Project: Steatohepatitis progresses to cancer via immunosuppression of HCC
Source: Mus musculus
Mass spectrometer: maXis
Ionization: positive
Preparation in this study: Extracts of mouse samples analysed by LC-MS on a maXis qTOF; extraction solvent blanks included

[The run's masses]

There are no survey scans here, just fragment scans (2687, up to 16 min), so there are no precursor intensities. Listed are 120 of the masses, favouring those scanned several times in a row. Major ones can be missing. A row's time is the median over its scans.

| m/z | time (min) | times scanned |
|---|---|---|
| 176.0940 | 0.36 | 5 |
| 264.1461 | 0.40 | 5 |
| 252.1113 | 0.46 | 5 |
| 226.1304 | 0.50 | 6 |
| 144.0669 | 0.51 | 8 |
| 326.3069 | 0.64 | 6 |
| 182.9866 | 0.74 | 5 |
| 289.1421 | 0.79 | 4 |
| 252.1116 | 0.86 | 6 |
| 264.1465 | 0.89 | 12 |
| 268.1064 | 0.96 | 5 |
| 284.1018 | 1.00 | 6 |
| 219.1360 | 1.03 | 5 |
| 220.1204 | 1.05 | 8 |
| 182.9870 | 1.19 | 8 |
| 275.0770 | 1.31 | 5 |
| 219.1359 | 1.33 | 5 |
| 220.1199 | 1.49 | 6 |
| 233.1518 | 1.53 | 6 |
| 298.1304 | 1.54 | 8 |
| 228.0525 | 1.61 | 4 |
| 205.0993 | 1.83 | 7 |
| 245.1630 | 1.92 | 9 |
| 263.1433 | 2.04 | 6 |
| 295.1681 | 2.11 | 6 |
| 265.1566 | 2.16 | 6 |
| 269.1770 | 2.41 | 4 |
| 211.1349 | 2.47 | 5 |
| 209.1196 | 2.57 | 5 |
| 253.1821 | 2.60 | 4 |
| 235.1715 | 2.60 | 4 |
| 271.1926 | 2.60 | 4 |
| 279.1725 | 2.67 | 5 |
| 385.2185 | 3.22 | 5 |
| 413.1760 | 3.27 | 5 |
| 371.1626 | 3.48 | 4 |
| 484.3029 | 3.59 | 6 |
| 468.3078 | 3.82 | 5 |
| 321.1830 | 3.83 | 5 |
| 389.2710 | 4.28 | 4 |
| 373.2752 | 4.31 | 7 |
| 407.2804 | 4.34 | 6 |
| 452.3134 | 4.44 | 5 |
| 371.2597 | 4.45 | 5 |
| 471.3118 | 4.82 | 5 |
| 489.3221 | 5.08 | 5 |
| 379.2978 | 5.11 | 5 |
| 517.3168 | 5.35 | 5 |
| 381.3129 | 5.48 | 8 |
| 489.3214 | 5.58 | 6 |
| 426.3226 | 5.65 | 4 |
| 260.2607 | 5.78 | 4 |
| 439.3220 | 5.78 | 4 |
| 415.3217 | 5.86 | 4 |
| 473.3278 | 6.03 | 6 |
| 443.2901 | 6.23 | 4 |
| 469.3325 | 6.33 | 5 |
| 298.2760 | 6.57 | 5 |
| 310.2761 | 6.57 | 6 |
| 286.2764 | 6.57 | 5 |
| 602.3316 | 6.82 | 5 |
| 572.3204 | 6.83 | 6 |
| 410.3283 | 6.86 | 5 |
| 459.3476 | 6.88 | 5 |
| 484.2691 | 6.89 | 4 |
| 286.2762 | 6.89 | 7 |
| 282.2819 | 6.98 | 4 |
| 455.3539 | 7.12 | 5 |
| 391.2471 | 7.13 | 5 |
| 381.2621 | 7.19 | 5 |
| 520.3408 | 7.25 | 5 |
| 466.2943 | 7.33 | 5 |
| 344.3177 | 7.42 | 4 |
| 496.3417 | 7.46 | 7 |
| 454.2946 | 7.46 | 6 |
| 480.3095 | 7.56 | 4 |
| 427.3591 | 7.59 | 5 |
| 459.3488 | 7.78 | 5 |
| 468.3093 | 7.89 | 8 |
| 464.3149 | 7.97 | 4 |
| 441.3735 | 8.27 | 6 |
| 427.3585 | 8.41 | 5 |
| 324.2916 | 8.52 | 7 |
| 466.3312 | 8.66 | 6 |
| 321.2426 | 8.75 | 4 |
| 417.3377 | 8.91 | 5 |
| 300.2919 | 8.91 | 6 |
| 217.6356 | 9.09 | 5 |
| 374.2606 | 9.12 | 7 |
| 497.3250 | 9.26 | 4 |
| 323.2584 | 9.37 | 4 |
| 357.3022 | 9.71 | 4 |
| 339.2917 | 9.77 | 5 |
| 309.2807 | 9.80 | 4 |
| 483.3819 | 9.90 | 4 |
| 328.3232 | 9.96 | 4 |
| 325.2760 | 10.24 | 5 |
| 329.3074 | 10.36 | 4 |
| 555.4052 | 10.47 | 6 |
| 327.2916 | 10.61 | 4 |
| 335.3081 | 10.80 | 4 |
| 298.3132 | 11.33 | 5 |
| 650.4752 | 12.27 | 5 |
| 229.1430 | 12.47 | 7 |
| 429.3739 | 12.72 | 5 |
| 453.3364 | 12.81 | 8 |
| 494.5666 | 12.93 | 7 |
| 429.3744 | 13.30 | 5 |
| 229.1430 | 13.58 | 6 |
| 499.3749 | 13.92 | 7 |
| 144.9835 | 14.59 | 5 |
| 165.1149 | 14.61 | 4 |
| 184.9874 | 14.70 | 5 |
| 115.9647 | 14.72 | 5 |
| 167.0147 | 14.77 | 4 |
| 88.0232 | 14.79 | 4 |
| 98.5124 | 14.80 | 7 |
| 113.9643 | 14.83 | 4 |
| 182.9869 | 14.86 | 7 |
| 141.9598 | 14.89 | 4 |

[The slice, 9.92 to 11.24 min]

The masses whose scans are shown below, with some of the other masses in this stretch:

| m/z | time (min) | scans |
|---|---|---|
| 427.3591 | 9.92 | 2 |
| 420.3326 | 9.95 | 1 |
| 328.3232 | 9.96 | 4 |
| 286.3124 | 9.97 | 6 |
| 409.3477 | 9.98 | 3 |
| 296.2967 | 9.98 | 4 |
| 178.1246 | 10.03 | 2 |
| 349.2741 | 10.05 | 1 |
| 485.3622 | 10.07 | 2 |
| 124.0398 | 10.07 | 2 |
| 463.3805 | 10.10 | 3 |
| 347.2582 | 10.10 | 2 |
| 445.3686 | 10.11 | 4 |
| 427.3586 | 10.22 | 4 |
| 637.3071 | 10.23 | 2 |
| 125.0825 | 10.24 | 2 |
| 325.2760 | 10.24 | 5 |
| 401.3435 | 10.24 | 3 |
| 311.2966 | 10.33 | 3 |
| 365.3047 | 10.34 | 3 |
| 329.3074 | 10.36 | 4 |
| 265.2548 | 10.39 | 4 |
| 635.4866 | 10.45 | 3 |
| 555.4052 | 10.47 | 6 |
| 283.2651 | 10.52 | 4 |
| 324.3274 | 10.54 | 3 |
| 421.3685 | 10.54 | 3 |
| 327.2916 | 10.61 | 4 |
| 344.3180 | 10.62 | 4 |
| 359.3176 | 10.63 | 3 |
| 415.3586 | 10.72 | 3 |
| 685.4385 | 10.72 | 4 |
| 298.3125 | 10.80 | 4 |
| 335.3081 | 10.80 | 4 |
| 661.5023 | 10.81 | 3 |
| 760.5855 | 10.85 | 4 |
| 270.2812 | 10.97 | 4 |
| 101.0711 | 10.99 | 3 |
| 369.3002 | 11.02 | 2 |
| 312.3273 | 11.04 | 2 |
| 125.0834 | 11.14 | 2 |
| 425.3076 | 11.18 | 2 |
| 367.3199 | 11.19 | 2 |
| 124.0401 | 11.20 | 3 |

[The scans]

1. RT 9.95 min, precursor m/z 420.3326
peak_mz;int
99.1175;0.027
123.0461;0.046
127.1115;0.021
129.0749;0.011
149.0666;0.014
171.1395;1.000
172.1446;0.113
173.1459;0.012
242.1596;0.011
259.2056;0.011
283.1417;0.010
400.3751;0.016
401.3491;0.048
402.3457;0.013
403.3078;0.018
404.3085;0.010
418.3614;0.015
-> Tentative composition C22H46NO6+. This scan alone may not settle the call. (p = 0.81).
Peak assignments:
171.1395: C10H19O2+

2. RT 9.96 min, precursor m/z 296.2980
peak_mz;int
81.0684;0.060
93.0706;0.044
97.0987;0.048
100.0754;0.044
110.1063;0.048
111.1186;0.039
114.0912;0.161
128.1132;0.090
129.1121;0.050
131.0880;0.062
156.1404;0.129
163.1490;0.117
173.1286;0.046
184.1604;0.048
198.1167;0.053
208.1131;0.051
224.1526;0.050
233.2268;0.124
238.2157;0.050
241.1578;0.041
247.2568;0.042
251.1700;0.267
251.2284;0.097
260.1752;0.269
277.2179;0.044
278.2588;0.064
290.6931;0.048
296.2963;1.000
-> Tentative composition C19H38NO+. This scan alone may not settle the call.

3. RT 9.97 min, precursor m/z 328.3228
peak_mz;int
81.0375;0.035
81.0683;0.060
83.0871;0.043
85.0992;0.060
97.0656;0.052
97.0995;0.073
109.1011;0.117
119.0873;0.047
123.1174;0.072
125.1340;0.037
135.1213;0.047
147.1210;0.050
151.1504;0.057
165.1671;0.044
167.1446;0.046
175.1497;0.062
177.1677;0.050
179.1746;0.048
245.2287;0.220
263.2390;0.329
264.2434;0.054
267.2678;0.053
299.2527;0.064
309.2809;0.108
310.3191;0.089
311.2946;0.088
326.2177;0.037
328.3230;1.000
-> Ion formula C20H42NO2+; adduct and structure open. This scan alone may not settle the call.

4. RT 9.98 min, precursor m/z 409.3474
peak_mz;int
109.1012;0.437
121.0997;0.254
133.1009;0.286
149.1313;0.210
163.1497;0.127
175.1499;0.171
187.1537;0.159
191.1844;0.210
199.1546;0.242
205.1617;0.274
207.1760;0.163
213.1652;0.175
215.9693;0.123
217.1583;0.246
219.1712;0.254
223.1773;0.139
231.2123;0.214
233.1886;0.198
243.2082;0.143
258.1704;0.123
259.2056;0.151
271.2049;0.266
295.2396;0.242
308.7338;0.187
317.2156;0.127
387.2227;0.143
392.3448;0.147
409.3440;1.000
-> Tentative composition C29H45O+.

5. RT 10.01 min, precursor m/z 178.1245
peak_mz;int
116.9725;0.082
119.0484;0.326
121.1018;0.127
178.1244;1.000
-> Ion formula C11H16NO+; adduct and structure open. This scan alone may not settle the call. (p = 0.92).
Peak assignments:
178.1244: precursor
121.1018: C9H13+
119.0484: C8H7O+

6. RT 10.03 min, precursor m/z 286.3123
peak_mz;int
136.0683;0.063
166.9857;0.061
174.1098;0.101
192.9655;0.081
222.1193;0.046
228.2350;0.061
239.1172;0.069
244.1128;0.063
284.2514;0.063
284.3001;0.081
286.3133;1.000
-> Tentative composition C18H40NO+. This scan alone may not settle the call.

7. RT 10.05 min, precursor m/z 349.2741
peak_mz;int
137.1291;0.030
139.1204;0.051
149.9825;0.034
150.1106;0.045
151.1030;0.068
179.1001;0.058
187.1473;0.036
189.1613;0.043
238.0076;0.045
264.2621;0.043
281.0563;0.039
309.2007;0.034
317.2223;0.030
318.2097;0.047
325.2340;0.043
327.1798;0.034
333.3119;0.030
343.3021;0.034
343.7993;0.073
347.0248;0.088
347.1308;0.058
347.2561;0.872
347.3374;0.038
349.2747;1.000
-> Tentative composition C22H37O3+. This scan alone may not settle the call.

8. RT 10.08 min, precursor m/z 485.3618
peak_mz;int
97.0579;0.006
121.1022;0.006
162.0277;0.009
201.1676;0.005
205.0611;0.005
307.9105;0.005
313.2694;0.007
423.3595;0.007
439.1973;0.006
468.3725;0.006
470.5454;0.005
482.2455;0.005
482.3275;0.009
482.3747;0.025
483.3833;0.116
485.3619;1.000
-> Tentative composition C29H50NaO4+. Another ion of the same compound would help confirm this.

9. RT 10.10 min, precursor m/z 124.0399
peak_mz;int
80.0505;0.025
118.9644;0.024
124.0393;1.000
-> Likely nicotinic acid, O=C(O)c1cccnc1 (C6H5NO2, [M+H]+). This scan alone may not settle the call. (p = 0.83).
Possible structures for C6H5NO2 [M+H]+ (probability):
0.83 nicotinic acid, O=C(O)c1cccnc1
0.17 not listed
Peak assignments:
124.0393: precursor
80.0505: C5H6N+

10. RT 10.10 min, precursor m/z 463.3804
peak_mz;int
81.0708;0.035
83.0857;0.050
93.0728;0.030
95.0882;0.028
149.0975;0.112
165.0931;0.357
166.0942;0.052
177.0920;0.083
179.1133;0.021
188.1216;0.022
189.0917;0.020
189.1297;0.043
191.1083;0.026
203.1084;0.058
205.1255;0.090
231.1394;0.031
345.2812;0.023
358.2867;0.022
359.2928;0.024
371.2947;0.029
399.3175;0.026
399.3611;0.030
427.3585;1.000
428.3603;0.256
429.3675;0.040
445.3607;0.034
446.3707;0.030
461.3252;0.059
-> Tentatively Cc1c(C)c2c(c(C)c1O)CCC(C)(CCCC(C)CCCC(C)(O)CCCC(C)(C)O)O2 or a related isomer (C29H50O4, [M+H]+). (p = 0.51). Class: Prenol lipids.
Possible structures for C29H50O4 [M+H]+ (probability):
0.37 Cc1c(C)c2c(c(C)c1O)CCC(C)(CCCC(C)CCCC(C)(O)CCCC(C)(C)O)O2
0.10 CC1=C(C)C(=O)C(CCC(C)(O)CCCC(C)CCCC(C)CCCC(C)(C)O)=C(C)C1=O
0.09 Cc1c(C)c2c(c(C)c1O)CCC(C)(CCCC(C)CC(O)CC(C)CCCC(C)(C)O)O2
0.04 Cc1c(C)c2c(c(C)c1O)CC(O)C(C)(CCCC(C)CCCC(C)CCCC(C)CO)O2 (in silico)
0.40 not listed
Peak assignments:
427.3585: C29H47O2+
203.1084: C13H15O2+
189.1297: C13H17O+
177.0920: C11H13O2+
165.0931: C10H13O2+
149.0975: C10H13O+
83.0857: C6H11+

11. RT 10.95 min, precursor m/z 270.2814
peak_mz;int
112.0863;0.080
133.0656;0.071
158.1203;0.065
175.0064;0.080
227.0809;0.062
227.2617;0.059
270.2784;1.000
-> Tentative composition C17H36NO+. This scan alone may not settle the call.

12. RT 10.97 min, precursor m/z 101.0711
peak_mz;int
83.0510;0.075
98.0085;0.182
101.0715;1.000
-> Tentative composition C4H9N2O+.

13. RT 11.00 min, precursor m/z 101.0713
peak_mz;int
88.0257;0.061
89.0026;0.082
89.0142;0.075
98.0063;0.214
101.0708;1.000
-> Tentative composition C4H9N2O+.

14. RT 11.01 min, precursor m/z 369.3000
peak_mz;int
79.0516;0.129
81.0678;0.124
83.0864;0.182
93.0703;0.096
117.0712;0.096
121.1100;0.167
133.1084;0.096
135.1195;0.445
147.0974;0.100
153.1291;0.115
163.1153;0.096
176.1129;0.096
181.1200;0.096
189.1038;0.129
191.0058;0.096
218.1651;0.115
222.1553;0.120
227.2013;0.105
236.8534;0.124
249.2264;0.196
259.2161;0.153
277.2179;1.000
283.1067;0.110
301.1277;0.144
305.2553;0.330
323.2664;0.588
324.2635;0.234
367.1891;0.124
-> Tentative composition C22H41O4+. This scan alone may not settle the call. Much of the strong signal is not assigned to this ion.

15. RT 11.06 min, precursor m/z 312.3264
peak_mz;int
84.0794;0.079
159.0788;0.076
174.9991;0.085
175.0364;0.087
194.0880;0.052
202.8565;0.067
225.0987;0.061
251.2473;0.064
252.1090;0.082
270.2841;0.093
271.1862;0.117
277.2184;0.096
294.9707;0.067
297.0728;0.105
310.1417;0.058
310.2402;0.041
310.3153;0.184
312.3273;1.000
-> Tentative composition C20H42NO+. This scan alone may not settle the call.

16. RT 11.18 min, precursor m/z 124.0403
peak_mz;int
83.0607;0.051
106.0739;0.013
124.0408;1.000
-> Ion formula C6H6NO2+; adduct and structure open. This scan alone may not settle the call.

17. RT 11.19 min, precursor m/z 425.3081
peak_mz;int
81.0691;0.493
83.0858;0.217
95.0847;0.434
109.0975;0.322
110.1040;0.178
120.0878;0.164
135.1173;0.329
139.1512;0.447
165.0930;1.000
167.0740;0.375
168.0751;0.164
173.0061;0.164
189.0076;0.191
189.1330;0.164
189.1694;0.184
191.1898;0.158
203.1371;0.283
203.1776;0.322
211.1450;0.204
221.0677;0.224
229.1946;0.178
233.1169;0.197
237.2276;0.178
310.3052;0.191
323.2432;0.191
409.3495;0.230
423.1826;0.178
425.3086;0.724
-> Tentative composition C28H41O3+. This scan alone may not settle the call.

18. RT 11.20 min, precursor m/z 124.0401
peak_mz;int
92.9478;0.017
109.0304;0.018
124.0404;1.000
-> Tentative composition C6H6NO2+. This scan alone may not settle the call.

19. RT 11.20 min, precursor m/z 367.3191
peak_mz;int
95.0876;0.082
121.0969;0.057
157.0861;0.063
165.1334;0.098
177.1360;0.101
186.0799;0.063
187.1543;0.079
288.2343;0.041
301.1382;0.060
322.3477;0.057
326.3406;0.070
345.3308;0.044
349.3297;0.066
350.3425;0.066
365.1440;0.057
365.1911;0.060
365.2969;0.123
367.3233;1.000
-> Tentative composition C21H44NaO3+. This scan alone may not settle the call.

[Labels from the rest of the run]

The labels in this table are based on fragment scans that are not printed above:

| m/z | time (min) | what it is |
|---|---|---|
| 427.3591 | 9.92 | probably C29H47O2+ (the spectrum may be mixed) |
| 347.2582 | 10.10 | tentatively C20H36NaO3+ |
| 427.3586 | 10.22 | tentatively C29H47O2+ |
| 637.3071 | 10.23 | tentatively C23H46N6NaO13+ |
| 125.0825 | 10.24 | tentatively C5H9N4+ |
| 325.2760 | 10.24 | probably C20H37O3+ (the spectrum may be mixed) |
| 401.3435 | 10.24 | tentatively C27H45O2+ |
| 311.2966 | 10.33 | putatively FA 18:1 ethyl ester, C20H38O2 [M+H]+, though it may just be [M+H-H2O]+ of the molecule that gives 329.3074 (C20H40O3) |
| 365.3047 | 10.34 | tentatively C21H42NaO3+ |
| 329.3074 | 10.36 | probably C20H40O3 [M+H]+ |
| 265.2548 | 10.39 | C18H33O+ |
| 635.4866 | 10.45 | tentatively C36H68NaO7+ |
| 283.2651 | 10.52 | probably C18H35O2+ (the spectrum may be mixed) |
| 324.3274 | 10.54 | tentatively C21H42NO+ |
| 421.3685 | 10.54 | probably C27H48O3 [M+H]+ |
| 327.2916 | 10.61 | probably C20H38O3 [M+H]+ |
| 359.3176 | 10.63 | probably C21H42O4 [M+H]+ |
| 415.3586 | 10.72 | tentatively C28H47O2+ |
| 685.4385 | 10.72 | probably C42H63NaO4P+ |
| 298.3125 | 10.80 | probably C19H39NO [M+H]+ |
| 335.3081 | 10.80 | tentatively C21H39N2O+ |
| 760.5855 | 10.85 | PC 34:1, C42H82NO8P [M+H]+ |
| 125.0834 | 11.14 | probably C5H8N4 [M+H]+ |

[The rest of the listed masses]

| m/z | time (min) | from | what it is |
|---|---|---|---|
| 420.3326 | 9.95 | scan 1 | tentatively C22H46NO6+ |
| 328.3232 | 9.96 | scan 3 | probably C20H42NO2+ |
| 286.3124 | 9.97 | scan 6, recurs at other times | tentatively C18H40NO+ (perhaps background, or a peak's tail) |
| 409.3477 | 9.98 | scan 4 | tentatively C29H45O+ |
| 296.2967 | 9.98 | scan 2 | tentatively C19H38NO+ |
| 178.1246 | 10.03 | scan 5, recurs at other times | probably C11H16NO+ (perhaps background, or a peak's tail) |
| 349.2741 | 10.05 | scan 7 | tentatively C22H37O3+ |
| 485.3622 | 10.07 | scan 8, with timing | probably [M+Na]+ of the molecule that gives 463.3805 (C29H50O4) |
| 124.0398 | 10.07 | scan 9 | likely nicotinic acid, C6H5NO2 [M+H]+ |
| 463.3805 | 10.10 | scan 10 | tentatively Cc1c(C)c2c(c(C)c1O)CCC(C)(CCCC(C)CCCC(C)(O)CCCC(C)(C)O)O2 or an isomer, C29H50O4 [M+H]+ |
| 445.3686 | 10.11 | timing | probably [M+H-H2O]+ of the molecule that gives 463.3805 (C29H50O4) |
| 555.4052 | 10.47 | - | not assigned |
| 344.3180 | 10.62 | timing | probably [M+NH4]+ of the molecule that gives 327.2916 (C20H38O3) |
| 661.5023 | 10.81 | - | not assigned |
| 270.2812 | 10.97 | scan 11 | tentatively C17H36NO+ |
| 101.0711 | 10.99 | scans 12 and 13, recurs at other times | tentatively C4H9N2O+ (perhaps background, or a peak's tail) |
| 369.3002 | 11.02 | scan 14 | tentatively C22H41O4+ (the spectrum may be mixed) |
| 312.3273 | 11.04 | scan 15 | tentatively C20H42NO+ |
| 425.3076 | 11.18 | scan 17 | tentatively C28H41O3+ |
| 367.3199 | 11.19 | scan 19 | tentatively C21H44NaO3+ |
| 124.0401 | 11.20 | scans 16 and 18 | probably C6H6NO2+ |

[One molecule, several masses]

- At 10.10 min, 3 masses probably come from one molecule, tentatively Cc1c(C)c2c(c(C)c1O)CCC(C)(CCCC(C)CCCC(C)(O)CCCC(C)(C)O)O2 or an isomer (C29H50O4): 463.3805 [M+H]+, 485.3622 [M+Na]+ and 445.3686 [M+H-H2O]+.
- At 10.61 min, 2 masses probably come from one molecule, C20H38O3: 327.2916 [M+H]+ and 344.3180 [M+NH4]+.